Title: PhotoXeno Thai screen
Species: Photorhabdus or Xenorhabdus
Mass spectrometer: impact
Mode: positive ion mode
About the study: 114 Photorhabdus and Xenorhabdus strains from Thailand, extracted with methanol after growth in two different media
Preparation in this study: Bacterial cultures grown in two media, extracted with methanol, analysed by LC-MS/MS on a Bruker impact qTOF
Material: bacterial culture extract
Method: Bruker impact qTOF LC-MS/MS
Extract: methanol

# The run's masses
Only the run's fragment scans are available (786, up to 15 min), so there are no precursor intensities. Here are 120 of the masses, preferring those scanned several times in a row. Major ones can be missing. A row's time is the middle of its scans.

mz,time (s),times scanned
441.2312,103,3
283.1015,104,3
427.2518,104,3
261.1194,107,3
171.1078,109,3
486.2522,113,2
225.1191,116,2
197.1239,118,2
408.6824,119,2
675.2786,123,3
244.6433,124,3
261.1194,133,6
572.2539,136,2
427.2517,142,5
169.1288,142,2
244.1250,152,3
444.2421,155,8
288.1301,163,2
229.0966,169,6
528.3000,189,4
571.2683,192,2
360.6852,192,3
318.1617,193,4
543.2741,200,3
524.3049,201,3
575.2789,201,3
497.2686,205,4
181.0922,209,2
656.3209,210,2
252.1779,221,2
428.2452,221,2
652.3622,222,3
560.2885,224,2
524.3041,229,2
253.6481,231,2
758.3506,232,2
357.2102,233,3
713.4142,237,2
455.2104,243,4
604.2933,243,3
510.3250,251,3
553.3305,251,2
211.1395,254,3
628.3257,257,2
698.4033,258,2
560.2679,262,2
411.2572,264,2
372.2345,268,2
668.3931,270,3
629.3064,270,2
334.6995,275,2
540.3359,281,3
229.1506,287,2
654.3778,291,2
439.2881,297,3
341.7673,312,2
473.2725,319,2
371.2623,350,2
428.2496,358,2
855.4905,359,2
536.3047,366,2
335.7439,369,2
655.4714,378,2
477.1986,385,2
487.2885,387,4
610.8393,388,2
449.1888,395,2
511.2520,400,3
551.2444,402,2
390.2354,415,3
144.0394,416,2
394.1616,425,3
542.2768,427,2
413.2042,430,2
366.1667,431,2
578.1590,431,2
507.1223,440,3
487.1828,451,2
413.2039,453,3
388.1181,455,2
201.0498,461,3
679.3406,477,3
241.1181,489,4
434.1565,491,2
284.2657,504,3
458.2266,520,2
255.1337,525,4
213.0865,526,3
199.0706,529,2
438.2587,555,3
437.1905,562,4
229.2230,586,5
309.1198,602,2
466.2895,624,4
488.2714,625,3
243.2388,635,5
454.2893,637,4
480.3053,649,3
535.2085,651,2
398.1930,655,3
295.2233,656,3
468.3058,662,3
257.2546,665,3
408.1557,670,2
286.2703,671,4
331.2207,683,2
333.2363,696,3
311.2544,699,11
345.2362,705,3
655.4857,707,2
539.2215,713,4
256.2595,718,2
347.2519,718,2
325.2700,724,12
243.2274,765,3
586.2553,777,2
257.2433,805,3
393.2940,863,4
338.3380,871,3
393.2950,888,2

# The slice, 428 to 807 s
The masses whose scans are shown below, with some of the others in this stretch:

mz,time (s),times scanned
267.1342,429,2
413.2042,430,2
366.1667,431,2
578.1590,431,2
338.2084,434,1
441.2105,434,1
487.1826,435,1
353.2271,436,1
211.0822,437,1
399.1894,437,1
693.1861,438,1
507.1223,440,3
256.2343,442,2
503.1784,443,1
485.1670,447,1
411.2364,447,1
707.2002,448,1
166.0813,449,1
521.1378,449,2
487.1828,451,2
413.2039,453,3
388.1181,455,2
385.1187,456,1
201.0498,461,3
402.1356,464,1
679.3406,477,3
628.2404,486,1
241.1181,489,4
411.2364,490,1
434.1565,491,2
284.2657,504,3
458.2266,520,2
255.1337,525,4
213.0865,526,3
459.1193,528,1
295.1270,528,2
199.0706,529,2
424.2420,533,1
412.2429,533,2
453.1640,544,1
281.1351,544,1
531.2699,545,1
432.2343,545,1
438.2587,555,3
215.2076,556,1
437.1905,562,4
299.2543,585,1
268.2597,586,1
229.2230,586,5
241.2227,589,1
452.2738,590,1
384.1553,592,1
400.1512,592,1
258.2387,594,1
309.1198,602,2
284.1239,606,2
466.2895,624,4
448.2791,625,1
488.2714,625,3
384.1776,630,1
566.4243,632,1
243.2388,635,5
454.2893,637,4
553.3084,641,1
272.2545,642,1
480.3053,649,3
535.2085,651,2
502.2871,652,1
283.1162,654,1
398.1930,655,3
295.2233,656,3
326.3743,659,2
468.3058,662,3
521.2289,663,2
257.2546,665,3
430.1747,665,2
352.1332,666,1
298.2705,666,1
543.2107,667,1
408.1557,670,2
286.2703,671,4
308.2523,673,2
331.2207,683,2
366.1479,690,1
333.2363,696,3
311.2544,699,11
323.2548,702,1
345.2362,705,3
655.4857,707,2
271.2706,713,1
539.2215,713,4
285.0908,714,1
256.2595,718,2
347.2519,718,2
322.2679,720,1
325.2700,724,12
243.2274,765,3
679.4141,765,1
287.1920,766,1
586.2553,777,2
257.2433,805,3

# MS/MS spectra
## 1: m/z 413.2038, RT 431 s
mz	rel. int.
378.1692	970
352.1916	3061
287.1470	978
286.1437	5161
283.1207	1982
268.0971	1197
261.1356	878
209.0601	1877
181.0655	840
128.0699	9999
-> Tentative composition C23H29N2O5+.
Peak assignments: m/z 378.1692 C23H24NO4+ (H2O + NH3 lost); m/z 352.1916 C22H26NO3+ (CH3NO2 lost); m/z 286.1437 C17H20NO3+; m/z 283.1207 C20H15N2+; m/z 268.0971 C16H14NO3+; m/z 261.1356 C18H17N2+; m/z 209.0601 C14H9O2+; m/z 181.0655 C13H9O+; m/z 128.0699 C6H10NO2+

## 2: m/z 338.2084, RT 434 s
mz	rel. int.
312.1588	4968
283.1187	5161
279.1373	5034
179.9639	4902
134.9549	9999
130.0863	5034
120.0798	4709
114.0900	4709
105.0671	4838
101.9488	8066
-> Losses from the precursor: C3H9N to 279.1373.

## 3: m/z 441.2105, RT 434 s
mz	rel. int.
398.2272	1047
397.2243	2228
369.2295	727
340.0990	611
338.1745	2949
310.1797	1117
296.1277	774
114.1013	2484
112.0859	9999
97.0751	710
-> Losses from the precursor: CO2 to 397.2243. Formula candidates: C23H29N4O5+, score 0.10.

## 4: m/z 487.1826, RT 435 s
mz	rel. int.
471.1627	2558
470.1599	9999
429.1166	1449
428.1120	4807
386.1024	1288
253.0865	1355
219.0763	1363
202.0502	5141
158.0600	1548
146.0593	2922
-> Tentative composition C28H27N2O6+.
Peak assignments: m/z 470.1599 C28H24NO6+ (NH3 lost); m/z 428.1120 C25H18NO6+ (C3H9N lost); m/z 386.1024 C23H16NO5+; m/z 253.0865 C16H13O3+; m/z 219.0763 C11H11N2O3+; m/z 202.0502 C11H8NO3+; m/z 158.0600 C10H8NO+; m/z 146.0593 C9H8NO+

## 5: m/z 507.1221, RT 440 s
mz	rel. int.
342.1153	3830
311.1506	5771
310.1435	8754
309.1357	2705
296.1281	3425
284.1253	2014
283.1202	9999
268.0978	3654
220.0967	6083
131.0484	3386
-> Reads as metal adduct ion.

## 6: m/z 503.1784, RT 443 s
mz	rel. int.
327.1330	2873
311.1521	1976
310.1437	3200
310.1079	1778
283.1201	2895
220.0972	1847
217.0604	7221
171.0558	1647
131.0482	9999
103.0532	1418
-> C28H27N2O7+; most likely C28H26N2O7 as [M+H]+. No structure assigned.
Peak assignments: m/z 311.1521 C22H19N2+; m/z 310.1437 C19H20NO3+; m/z 283.1201 C20H15N2+; m/z 220.0972 C12H14NO3+; m/z 217.0604 C11H9N2O3+; m/z 171.0558 C10H7N2O+; m/z 131.0482 C9H7O+; m/z 103.0532 C8H7+

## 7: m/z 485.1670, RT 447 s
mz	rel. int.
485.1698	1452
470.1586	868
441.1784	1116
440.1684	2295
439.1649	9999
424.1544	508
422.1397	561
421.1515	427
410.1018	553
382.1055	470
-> C28H25N2O6+; most likely C28H24N2O6 as [M+H]+. No structure assigned.
Peak assignments: m/z 485.1698 C28H25N2O6+ precursor; m/z 441.1784 C27H25N2O4+ (CO2 lost); m/z 439.1649 C27H23N2O4+ (CH2O2 lost); m/z 424.1544 C27H22NO4+ (CH3NO2 lost); m/z 422.1397 C27H20NO4+ (CH5NO2 lost); m/z 421.1515 C27H21N2O3+ (CH2O2 + H2O lost); m/z 410.1018 C25H16NO5+ (C3H9NO lost); m/z 382.1055 C24H16NO4+

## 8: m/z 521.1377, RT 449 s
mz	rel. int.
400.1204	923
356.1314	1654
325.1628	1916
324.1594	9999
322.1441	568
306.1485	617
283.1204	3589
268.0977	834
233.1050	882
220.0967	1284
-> Formula candidates: C23H25N2O12+, score 0.13.

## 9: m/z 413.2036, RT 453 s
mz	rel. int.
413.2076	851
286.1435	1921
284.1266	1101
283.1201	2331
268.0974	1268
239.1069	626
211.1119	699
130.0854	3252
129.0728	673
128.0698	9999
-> Formula candidates: C23H29N2O5+, score 0.79; C20H33N2O5S+, score 0.08. If right, neutral C23H28N2O5, [M+H]+. If C23H29N2O5+: fragment formulas: 286.1435 C17H20NO3+, 284.1266 C17H18NO3+, 283.1201 C20H15N2+, 268.0974 C16H14NO3+, 239.1069 C16H15O2+, 211.1119 C15H15O+, 130.0854 C6H12NO2+, 128.0698 C6H10NO2+.

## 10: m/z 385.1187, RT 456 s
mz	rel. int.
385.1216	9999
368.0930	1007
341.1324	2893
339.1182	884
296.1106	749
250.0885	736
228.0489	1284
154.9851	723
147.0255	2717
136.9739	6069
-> Tentative composition C20H21N2O4S+.
Peak assignments: m/z 385.1216 C20H21N2O4S+ precursor; m/z 368.0930 C20H18NO4S+ (NH3 lost); m/z 341.1324 C19H21N2O2S+ (CO2 lost); m/z 339.1182 C19H19N2O2S+ (CH2O2 lost); m/z 296.1106 C18H18NOS+ (C2H3NO3 lost); m/z 250.0885 C13H16NO2S+; m/z 228.0489 C13H10NOS+; m/z 147.0255 C9H7S+

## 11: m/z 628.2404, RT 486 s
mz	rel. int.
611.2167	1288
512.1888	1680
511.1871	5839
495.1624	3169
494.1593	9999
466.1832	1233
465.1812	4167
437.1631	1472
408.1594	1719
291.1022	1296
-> Losses from the precursor: NH3 to 611.2167. Formula candidates: C25H42NO17+, score 0.48.

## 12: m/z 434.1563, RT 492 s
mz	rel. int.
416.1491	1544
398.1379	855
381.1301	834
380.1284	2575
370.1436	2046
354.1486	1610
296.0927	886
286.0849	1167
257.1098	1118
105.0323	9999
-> C25H24NO6+; most likely C25H23NO6 as [M+H]+. No structure assigned.
Peak assignments: m/z 416.1491 C25H22NO5+ (H2O lost); m/z 398.1379 C25H20NO4+ (2 H2O lost); m/z 380.1284 C25H18NO3+ (3 H2O lost); m/z 370.1436 C24H20NO3+ (CH2O2 + H2O lost); m/z 354.1486 C24H20NO2+ (CH4O4 lost); m/z 296.0927 C17H14NO4+; m/z 286.0849 C19H12NO2+; m/z 105.0323 C7H5O+

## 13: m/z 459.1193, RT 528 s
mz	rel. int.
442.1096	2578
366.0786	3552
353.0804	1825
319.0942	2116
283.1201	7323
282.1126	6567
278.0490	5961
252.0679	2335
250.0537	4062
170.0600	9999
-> Formula candidates: C18H23N2O12+, score 0.21; C22H23N2O7S+, score 0.21.

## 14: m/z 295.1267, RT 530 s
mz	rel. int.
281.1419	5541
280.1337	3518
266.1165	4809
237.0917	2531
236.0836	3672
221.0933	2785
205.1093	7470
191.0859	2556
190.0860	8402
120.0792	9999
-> C14H19N2O5+; most likely C14H18N2O5 as [M+H]+. No structure assigned. Likely class: Carboxylic acids and derivatives.
Peak assignments: m/z 221.0933 C11H13N2O3+ (C3H6O2 lost); m/z 190.0860 C11H12NO2+

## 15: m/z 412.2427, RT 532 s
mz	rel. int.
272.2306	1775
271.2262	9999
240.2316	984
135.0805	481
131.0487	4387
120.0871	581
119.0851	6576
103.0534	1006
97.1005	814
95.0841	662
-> [M+H]+ of LPE 13:0, C18H38NO7P (rule-based lipid annotation).
Peak assignments: m/z 271.2262 C16H31O3+; m/z 240.2316 C15H30NO+; m/z 135.0805 C9H11O+; m/z 131.0487 C9H7O+; m/z 119.0851 C9H11+; m/z 103.0534 C8H7+; m/z 97.1005 C7H13+; m/z 95.0841 C7H11+

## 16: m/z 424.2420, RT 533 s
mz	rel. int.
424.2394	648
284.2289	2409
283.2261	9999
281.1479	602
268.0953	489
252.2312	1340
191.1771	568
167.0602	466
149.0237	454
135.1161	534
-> Fragments are those of a lysophosphatidylethanolamine. Mass fits LPE 14:1, C19H38NO7P, as [M+H]+.
Peak assignments: m/z 424.2394 C19H39NO7P+ precursor; m/z 283.2261 C17H31O3+; m/z 281.1479 C12H26O5P+; m/z 268.0953 C9H19NO6P+; m/z 252.2312 C16H30NO+; m/z 191.1771 C14H23+; m/z 149.0237 C8H5O3+; m/z 135.1161 C10H15+

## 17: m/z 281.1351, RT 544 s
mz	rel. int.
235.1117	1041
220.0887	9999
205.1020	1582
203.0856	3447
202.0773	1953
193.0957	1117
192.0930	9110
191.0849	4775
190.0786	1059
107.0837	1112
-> Formula candidates: C16H17N4O+, score 0.11.

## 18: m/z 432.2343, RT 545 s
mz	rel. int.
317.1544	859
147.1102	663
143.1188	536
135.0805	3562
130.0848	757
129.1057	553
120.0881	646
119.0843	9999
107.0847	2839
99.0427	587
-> Tentative composition C24H34NO6+.
Peak assignments: m/z 317.1544 C22H21O2+; m/z 135.0805 C9H11O+; m/z 130.0848 C6H12NO2+; m/z 119.0843 C9H11+; m/z 107.0847 C8H11+; m/z 99.0427 C5H7O2+

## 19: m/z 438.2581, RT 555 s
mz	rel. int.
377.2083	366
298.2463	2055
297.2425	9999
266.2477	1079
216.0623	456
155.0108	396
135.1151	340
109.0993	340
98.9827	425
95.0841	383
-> Fragments are those of a lysophosphatidylethanolamine. Mass fits LPE 15:1, C20H40NO7P, as [M+H]+. Double-bond position and branching are not determined.
Peak assignments: m/z 297.2425 C18H33O3+; m/z 266.2477 C17H32NO+; m/z 98.9827 H4O4P+

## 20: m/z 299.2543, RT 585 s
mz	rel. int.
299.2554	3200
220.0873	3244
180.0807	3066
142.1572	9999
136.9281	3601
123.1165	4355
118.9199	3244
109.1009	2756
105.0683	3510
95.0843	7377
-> Tentative composition C18H35O3+. This scan alone may not settle the call. Some main peaks are unassigned, so the spectrum may be mixed.

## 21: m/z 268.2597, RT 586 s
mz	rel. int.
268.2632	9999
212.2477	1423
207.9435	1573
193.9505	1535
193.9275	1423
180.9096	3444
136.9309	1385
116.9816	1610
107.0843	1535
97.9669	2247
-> Unknown.

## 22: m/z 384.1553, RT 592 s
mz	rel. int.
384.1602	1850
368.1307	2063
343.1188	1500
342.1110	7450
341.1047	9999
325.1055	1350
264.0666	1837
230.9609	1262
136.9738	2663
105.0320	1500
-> Losses from the precursor: C3H6 to 342.1110. Formula candidates: C25H22NO3+, score 0.28.

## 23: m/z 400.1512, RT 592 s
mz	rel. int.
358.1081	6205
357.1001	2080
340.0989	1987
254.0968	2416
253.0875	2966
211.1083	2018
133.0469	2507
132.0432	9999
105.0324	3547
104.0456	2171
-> Losses from the precursor: C3H6 to 358.1081, C6H10O4 to 254.0968. Formula candidates: C25H22NO4+, score 0.44.

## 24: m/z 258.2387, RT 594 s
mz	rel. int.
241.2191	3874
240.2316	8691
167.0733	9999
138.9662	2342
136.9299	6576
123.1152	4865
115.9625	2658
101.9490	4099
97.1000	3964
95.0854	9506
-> Tentative composition C15H32NO2+. This scan alone may not settle the call. Some main peaks are unassigned, so the spectrum may be mixed.

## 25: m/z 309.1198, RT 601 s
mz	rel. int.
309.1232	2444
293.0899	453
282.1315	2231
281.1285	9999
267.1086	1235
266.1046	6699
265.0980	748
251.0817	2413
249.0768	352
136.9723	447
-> Formula candidates: C18H17N2O3+, score 0.20.

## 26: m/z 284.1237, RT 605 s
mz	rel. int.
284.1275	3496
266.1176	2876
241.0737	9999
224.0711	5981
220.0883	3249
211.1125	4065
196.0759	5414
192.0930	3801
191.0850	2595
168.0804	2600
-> Probably not a sample metabolite as such: calcium adduct ion, CaC11H25O4Na+.

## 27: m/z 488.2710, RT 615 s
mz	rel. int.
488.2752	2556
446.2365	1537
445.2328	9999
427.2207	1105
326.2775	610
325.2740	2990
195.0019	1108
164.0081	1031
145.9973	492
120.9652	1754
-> C22H44NNaO7P+; most likely C22H44NO7P as [M+Na]+. No structure assigned. Likely class: Glycerophospholipids.
Peak assignments: m/z 488.2752 C22H44NNaO7P+ precursor; m/z 445.2328 C20H39NaO7P+ (C2H5N lost); m/z 427.2207 C20H37NaO6P+ (C2H7NO lost); m/z 325.2740 C20H37O3+; m/z 145.9973 C2H6NNaO3P+

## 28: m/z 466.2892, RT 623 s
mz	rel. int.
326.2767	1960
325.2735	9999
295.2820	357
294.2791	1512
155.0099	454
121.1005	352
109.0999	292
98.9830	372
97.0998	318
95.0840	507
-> Comes out with scan 27, and the two masses fit one molecule, C22H44NO7P, as [M+Na]+ there and [M+H]+ here. Fragments are those of a lysophosphatidylethanolamine. Mass fits LPE 17:1, C22H44NO7P, as [M+H]+.
Peak assignments: m/z 325.2735 C20H37O3+; m/z 294.2791 C19H36NO+; m/z 95.0840 C7H11+

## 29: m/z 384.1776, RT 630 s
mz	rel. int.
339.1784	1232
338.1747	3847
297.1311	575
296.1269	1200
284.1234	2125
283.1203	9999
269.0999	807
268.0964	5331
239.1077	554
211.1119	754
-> C22H26NO5+; most likely C22H25NO5 as [M+H]+. No structure assigned.
Peak assignments: m/z 338.1747 C21H24NO3+ (CH2O2 lost); m/z 296.1269 C18H18NO3+ (C4H8O2 lost); m/z 268.0964 C16H14NO3+; m/z 239.1077 C16H15O2+; m/z 211.1119 C15H15O+

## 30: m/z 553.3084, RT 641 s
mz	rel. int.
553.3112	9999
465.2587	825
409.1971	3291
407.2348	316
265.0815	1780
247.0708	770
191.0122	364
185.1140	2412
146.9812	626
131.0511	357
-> C24H51NaO10P+; most likely C24H51O10P as [M+Na]+. No structure assigned. Likely class: Organic phosphoric acids and derivatives.
Peak assignments: m/z 553.3112 C24H51NaO10P+ precursor; m/z 409.1971 C16H35NaO8P+; m/z 146.9812 C2H5NaO4P+
Structure candidates for C24H51O10P [M+Na]+, most likely first: tris[2-(2-butoxyethoxy)ethyl] phosphate, CCCCOCCOCCOP(=O)(OCCOCCOCCCC)OCCOCCOCCCC: 48%; tris[1-(1-butoxyethoxy)ethyl] phosphate, CCCCOC(C)OC(C)OP(=O)(OC(C)OC(C)OCCCC)OC(C)OC(C)OCCCC: 3%; CC(C)COCCOCCOP(=O)(OCCOCCOCC(C)C)OCCOCCOCC(C)C (in silico): 3%; something else: 46%

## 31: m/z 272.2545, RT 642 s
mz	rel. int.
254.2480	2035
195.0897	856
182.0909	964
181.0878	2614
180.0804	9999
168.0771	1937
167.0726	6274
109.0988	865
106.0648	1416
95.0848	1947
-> Tentative composition C16H34NO2+. This scan alone may not settle the call. Some main peaks are unassigned, so the spectrum may be mixed.

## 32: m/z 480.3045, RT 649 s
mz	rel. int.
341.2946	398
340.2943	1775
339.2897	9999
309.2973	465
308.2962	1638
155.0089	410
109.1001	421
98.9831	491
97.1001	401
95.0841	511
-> Fragments are those of a lysophosphatidylethanolamine. Mass fits LPE 18:1, C23H46NO7P, as [M+H]+.
Peak assignments: m/z 339.2897 C21H39O3+; m/z 308.2962 C20H38NO+; m/z 155.0089 C3H8O5P+; m/z 109.1001 C8H13+; m/z 98.9831 H4O4P+; m/z 97.1001 C7H13+; m/z 95.0841 C7H11+

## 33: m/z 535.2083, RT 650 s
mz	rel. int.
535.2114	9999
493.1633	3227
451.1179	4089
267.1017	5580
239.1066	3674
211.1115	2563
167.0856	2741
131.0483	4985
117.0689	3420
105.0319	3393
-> C34H31O6+; most likely C34H30O6 as [M+H]+. No structure assigned.
Peak assignments: m/z 535.2114 C34H31O6+ precursor; m/z 493.1633 C31H25O6+ (C3H6 lost); m/z 451.1179 C28H19O6+ (C6H12 lost); m/z 267.1017 C17H15O3+; m/z 239.1066 C16H15O2+; m/z 211.1115 C15H15O+; m/z 167.0856 C13H11+; m/z 131.0483 C9H7O+; m/z 117.0689 C9H9+; m/z 105.0319 C7H5O+
Structure candidates for C34H30O6 [M+H]+, most likely first: CC(C)C1=C(O)C(=O)C(C=Cc2ccccc2)=C(C2=C(C=Cc3ccccc3)C(=O)C(O)=C(C(C)C)C2=O)C1=O (in silico): 12%; something else: 88%

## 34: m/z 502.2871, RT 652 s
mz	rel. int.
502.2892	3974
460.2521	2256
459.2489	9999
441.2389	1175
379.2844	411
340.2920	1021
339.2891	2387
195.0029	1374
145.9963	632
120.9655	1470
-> Appears at about the same time as scan 32, and the two masses fit one molecule, C23H46NO7P, as [M+H]+ there and [M+Na]+ here. Tentative: LPE 18:1 (C23H46NO7P, [M+Na]+).
Peak assignments: m/z 502.2892 C23H46NNaO7P+ precursor; m/z 459.2489 C21H41NaO7P+ (C2H5N lost); m/z 441.2389 C21H39NaO6P+ (C2H7NO lost); m/z 339.2891 C21H39O3+; m/z 145.9963 C2H6NNaO3P+

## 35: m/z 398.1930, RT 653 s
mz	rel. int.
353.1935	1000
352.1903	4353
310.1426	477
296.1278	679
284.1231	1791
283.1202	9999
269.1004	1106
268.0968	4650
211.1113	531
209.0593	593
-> C23H28NO5+; most likely C23H27NO5 as [M+H]+. No structure assigned.
Peak assignments: m/z 352.1903 C22H26NO3+ (CH2O2 lost); m/z 310.1426 C19H20NO3+ (C4H8O2 lost); m/z 296.1278 C18H18NO3+; m/z 268.0968 C16H14NO3+; m/z 211.1113 C15H15O+; m/z 209.0593 C14H9O2+

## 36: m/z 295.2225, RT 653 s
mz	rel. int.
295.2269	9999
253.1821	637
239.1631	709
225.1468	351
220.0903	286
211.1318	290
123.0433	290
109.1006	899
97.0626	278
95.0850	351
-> Tentative composition C18H31O3+. This scan alone may not settle the call.
Peak assignments: m/z 295.2269 C18H31O3+ precursor; m/z 239.1631 C14H23O3+ (C4H8 lost); m/z 225.1468 C13H21O3+ (C5H10 lost); m/z 211.1318 C12H19O3+ (C6H12 lost); m/z 123.0433 C7H7O2+; m/z 109.1006 C8H13+; m/z 97.0626 C6H9O+; m/z 95.0850 C7H11+
Structure candidates for C18H30O3 [M+H]+, most likely first: CCCCCCCc1cc(O)c(CCCCCC)c(=O)o1: 10%; 3-heptyl-6-hexyl-4-hydroxypyran-2-one, CCCCCCCc1c(O)cc(CCCCCC)oc1=O: 9%; CCCCCCCCCc1c(O)cc(CC(C)C)oc1=O (in silico): 4%; something else: 77%

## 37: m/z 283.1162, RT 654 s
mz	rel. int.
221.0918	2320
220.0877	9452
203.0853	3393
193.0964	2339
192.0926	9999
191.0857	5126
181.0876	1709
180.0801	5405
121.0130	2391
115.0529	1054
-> Probably not a sample metabolite as such: calcium adduct ion, CaC11H24O4Na+.

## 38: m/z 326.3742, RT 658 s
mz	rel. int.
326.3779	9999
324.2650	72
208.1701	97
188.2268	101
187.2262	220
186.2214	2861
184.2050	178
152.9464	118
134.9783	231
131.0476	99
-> Likely Didecyl-dimethylammonium, CCCCCCCCCC[N+](C)(C)CCCCCCCCCC or a close isomer (C22H48N, [M]+). Likely class: Organonitrogen compounds.
Peak assignments: m/z 326.3779 C22H48N+ precursor; m/z 186.2214 C12H28N+; m/z 184.2050 C12H26N+
Structure candidates for C22H48N [M]+, most likely first: Didecyl-dimethylammonium, CCCCCCCCCC[N+](C)(C)CCCCCCCCCC: 39%; something else: 61%

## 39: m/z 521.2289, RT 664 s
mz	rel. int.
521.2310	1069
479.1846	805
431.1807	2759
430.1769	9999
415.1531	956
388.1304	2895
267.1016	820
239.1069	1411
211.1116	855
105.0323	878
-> Formula candidates: C34H33O5+, score 0.11.

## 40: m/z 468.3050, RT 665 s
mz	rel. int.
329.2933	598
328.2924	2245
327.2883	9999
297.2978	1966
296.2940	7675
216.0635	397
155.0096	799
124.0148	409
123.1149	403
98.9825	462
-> Fragments are those of a lysophosphatidylethanolamine. Mass fits LPE 17:0, C22H46NO7P, as [M+H]+.
Peak assignments: m/z 327.2883 C20H39O3+; m/z 296.2940 C19H38NO+; m/z 155.0096 C3H8O5P+; m/z 124.0148 C2H7NO3P+; m/z 123.1149 C9H15+; m/z 98.9825 H4O4P+

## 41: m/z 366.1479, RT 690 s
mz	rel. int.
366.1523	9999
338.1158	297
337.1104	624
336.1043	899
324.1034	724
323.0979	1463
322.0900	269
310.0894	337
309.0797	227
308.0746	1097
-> Formula candidates: C22H24NO2S+, score 0.13.

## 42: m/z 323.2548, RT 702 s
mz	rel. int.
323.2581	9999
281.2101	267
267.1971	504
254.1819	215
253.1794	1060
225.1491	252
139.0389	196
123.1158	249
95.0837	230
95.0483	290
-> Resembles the [M+H]+ spectrum of Photopyrone B (CC(C)CCCCc1c(O)cc(CC(C)C)oc1=O, m/z 267.1955); the precursor differs by +C4H8. That gives C20H34O3 ([M+H]+). The formula is firmer than the structure.
Peak assignments: m/z 323.2581 C20H35O3+ precursor; m/z 281.2101 C17H29O3+ (C3H6 lost); m/z 267.1971 C16H27O3+ (C4H8 lost); m/z 253.1794 C15H25O3+ (C5H10 lost); m/z 225.1491 C13H21O3+ (C7H14 lost); m/z 139.0389 C7H7O3+; m/z 95.0837 C7H11+; m/z 95.0483 C6H7O+

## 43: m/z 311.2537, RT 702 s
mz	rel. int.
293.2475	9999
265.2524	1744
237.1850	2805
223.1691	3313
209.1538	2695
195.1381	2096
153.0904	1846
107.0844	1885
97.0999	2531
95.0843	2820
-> Ion formula C19H35O3+; adduct and structure open.
Peak assignments: m/z 293.2475 C19H33O2+ (H2O lost); m/z 265.2524 C18H33O+ (CH2O2 lost); m/z 237.1850 C15H25O2+ (C4H10O lost); m/z 223.1691 C14H23O2+ (C5H12O lost); m/z 209.1538 C13H21O2+; m/z 195.1381 C12H19O2+; m/z 153.0904 C9H13O2+; m/z 107.0844 C8H11+; m/z 97.0999 C7H13+; m/z 95.0843 C7H11+

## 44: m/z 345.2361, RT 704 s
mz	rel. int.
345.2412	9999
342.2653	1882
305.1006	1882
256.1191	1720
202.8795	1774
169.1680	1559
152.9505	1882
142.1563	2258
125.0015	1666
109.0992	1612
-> Elutes with scan 42, and together they fit one molecule, C20H34O3, as [M+H]+ there and [M+Na]+ here. The ion is then C20H34NaO3+.

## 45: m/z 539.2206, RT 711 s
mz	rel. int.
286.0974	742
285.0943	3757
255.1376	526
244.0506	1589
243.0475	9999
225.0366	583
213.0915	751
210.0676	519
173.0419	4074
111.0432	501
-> Tentative composition C34H35O4S+.
Peak assignments: m/z 285.0943 C17H17O2S+; m/z 243.0475 C14H11O2S+; m/z 225.0366 C14H9OS+; m/z 173.0419 C11H9S+; m/z 111.0432 C6H7O2+

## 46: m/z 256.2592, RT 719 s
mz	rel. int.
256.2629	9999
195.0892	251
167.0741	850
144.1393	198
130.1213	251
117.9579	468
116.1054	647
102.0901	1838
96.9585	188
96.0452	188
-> Tentative composition C16H34NO+. This scan alone may not settle the call.
Peak assignments: m/z 256.2629 C16H34NO+ precursor; m/z 144.1393 C8H18NO+; m/z 130.1213 C7H16NO+; m/z 116.1054 C6H14NO+; m/z 102.0901 C5H12NO+
Structure candidates for C16H33NO [M+H]+, most likely first: N,N-dimethyltetradecanamide, CCCCCCCCCCCCCC(=O)N(C)C: 13%; something else: 87%

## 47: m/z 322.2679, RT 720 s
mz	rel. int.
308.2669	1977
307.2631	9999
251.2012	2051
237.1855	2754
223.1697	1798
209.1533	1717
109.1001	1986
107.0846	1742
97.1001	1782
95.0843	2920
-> Tentative composition C20H36NO2+.
Peak assignments: m/z 251.2012 C16H27O2+ (C4H9N lost); m/z 237.1855 C15H25O2+ (C5H11N lost); m/z 223.1697 C14H23O2+ (C6H13N lost); m/z 209.1533 C13H21O2+; m/z 109.1001 C8H13+; m/z 107.0846 C8H11+; m/z 97.1001 C7H13+; m/z 95.0843 C7H11+

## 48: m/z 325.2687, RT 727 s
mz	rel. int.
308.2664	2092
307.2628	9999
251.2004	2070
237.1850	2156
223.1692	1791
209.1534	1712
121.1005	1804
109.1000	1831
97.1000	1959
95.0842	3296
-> Tentative composition C20H37O3+.
Peak assignments: m/z 307.2628 C20H35O2+ (H2O lost); m/z 251.2004 C16H27O2+ (C4H10O lost); m/z 237.1850 C15H25O2+ (C5H12O lost); m/z 223.1692 C14H23O2+; m/z 209.1534 C13H21O2+; m/z 121.1005 C9H13+; m/z 109.1000 C8H13+; m/z 97.1000 C7H13+; m/z 95.0842 C7H11+

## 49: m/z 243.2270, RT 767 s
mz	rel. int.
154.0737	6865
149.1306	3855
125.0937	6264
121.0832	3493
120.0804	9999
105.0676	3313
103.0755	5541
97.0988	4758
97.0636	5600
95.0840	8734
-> Fragments with one fitting formula: 97.0988 C7H13+.

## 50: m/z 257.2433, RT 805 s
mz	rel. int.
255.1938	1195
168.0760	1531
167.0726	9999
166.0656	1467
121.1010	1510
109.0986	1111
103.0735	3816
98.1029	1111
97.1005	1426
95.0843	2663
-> Unassigned.

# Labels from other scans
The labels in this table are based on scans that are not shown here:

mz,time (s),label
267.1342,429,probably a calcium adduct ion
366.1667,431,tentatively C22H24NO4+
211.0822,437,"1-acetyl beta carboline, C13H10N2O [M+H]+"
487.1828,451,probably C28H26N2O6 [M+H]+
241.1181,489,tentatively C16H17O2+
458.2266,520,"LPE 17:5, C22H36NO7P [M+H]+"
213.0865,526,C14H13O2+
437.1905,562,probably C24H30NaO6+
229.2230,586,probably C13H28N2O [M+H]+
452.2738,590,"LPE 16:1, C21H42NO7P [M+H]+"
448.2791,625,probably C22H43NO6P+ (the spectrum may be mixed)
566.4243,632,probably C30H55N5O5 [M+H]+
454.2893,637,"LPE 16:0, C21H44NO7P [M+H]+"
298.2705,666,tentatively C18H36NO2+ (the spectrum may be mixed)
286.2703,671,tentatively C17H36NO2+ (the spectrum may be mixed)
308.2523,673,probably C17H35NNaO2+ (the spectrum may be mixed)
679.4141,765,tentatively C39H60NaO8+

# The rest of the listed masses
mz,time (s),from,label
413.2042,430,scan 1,tentatively C23H29N2O5+
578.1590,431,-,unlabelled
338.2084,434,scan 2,unlabelled
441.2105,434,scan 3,unlabelled
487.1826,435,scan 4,tentatively C28H27N2O6+
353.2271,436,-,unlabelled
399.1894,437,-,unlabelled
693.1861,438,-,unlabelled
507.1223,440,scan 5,probably a metal adduct ion
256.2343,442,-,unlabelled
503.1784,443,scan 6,probably C28H26N2O7 [M+H]+
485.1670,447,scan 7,probably C28H24N2O6 [M+H]+
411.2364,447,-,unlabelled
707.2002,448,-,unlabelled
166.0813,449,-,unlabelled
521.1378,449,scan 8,unlabelled
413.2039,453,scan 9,unlabelled
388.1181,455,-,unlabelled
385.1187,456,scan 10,tentatively C20H21N2O4S+
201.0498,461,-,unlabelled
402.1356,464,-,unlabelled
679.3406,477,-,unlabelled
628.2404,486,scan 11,unlabelled
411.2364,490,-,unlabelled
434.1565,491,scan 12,probably C25H23NO6 [M+H]+
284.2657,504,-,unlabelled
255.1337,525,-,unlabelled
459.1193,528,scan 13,unlabelled
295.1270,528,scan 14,probably C14H18N2O5 [M+H]+
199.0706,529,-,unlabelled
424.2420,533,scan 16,"LPE 14:1, C19H38NO7P [M+H]+"
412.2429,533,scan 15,"LPE 13:0, C18H38NO7P [M+H]+"
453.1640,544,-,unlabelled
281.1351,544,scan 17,unlabelled
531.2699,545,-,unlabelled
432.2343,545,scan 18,tentatively C24H34NO6+
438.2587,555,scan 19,"LPE 15:1, C20H40NO7P [M+H]+"
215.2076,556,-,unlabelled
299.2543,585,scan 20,tentatively C18H35O3+ (the spectrum may be mixed)
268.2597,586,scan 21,unlabelled
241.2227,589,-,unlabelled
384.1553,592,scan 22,unlabelled
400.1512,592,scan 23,unlabelled
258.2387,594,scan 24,tentatively C15H32NO2+ (the spectrum may be mixed)
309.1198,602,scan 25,unlabelled
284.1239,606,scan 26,probably a calcium adduct ion
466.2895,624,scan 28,"LPE 17:1, C22H44NO7P [M+H]+"
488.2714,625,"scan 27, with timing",probably [M+Na]+ of the molecule that gives 466.2895 (LPE 17:1)
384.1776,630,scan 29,probably C22H25NO5 [M+H]+
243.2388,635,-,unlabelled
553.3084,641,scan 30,probably C24H51O10P [M+Na]+
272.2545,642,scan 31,tentatively C16H34NO2+ (the spectrum may be mixed)
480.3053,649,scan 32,"LPE 18:1, C23H46NO7P [M+H]+"
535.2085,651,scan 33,probably C34H30O6 [M+H]+
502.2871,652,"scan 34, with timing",probably [M+Na]+ of the molecule that gives 480.3053 (LPE 18:1)
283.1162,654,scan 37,probably a calcium adduct ion
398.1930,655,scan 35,probably C23H27NO5 [M+H]+
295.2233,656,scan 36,tentatively C18H31O3+
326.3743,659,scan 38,"likely Didecyl-dimethylammonium or an isomer, C22H48N [M]+, usually a lab contaminant"
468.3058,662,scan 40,"LPE 17:0, C22H46NO7P [M+H]+"
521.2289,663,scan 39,unlabelled
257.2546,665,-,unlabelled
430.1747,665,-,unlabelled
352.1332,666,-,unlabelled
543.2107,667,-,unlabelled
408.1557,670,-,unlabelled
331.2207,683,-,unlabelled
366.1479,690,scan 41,unlabelled
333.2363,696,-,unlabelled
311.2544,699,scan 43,C19H35O3+
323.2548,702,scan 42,probably C20H34O3 [M+H]+
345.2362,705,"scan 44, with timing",probably [M+Na]+ of the molecule that gives 323.2548 (C20H34O3)
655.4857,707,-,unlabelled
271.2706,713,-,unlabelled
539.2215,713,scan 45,tentatively C34H35O4S+
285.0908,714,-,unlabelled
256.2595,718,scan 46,tentatively C16H34NO+
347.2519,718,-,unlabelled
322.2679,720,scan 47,tentatively C20H36NO2+
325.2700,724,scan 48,tentatively C20H37O3+
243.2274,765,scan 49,unlabelled
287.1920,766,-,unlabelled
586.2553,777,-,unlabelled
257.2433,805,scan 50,unlabelled

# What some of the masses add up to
- At 624 s, 2 masses probably come from one molecule, LPE 17:1 (C22H44NO7P): 466.2895 [M+H]+ and 488.2714 [M+Na]+.
- At 649 s, 2 masses probably come from one molecule, LPE 18:1 (C23H46NO7P): 480.3053 [M+H]+ and 502.2871 [M+Na]+.
- At 702 s, 2 masses probably come from one molecule, C20H34O3: 323.2548 [M+H]+ and 345.2362 [M+Na]+.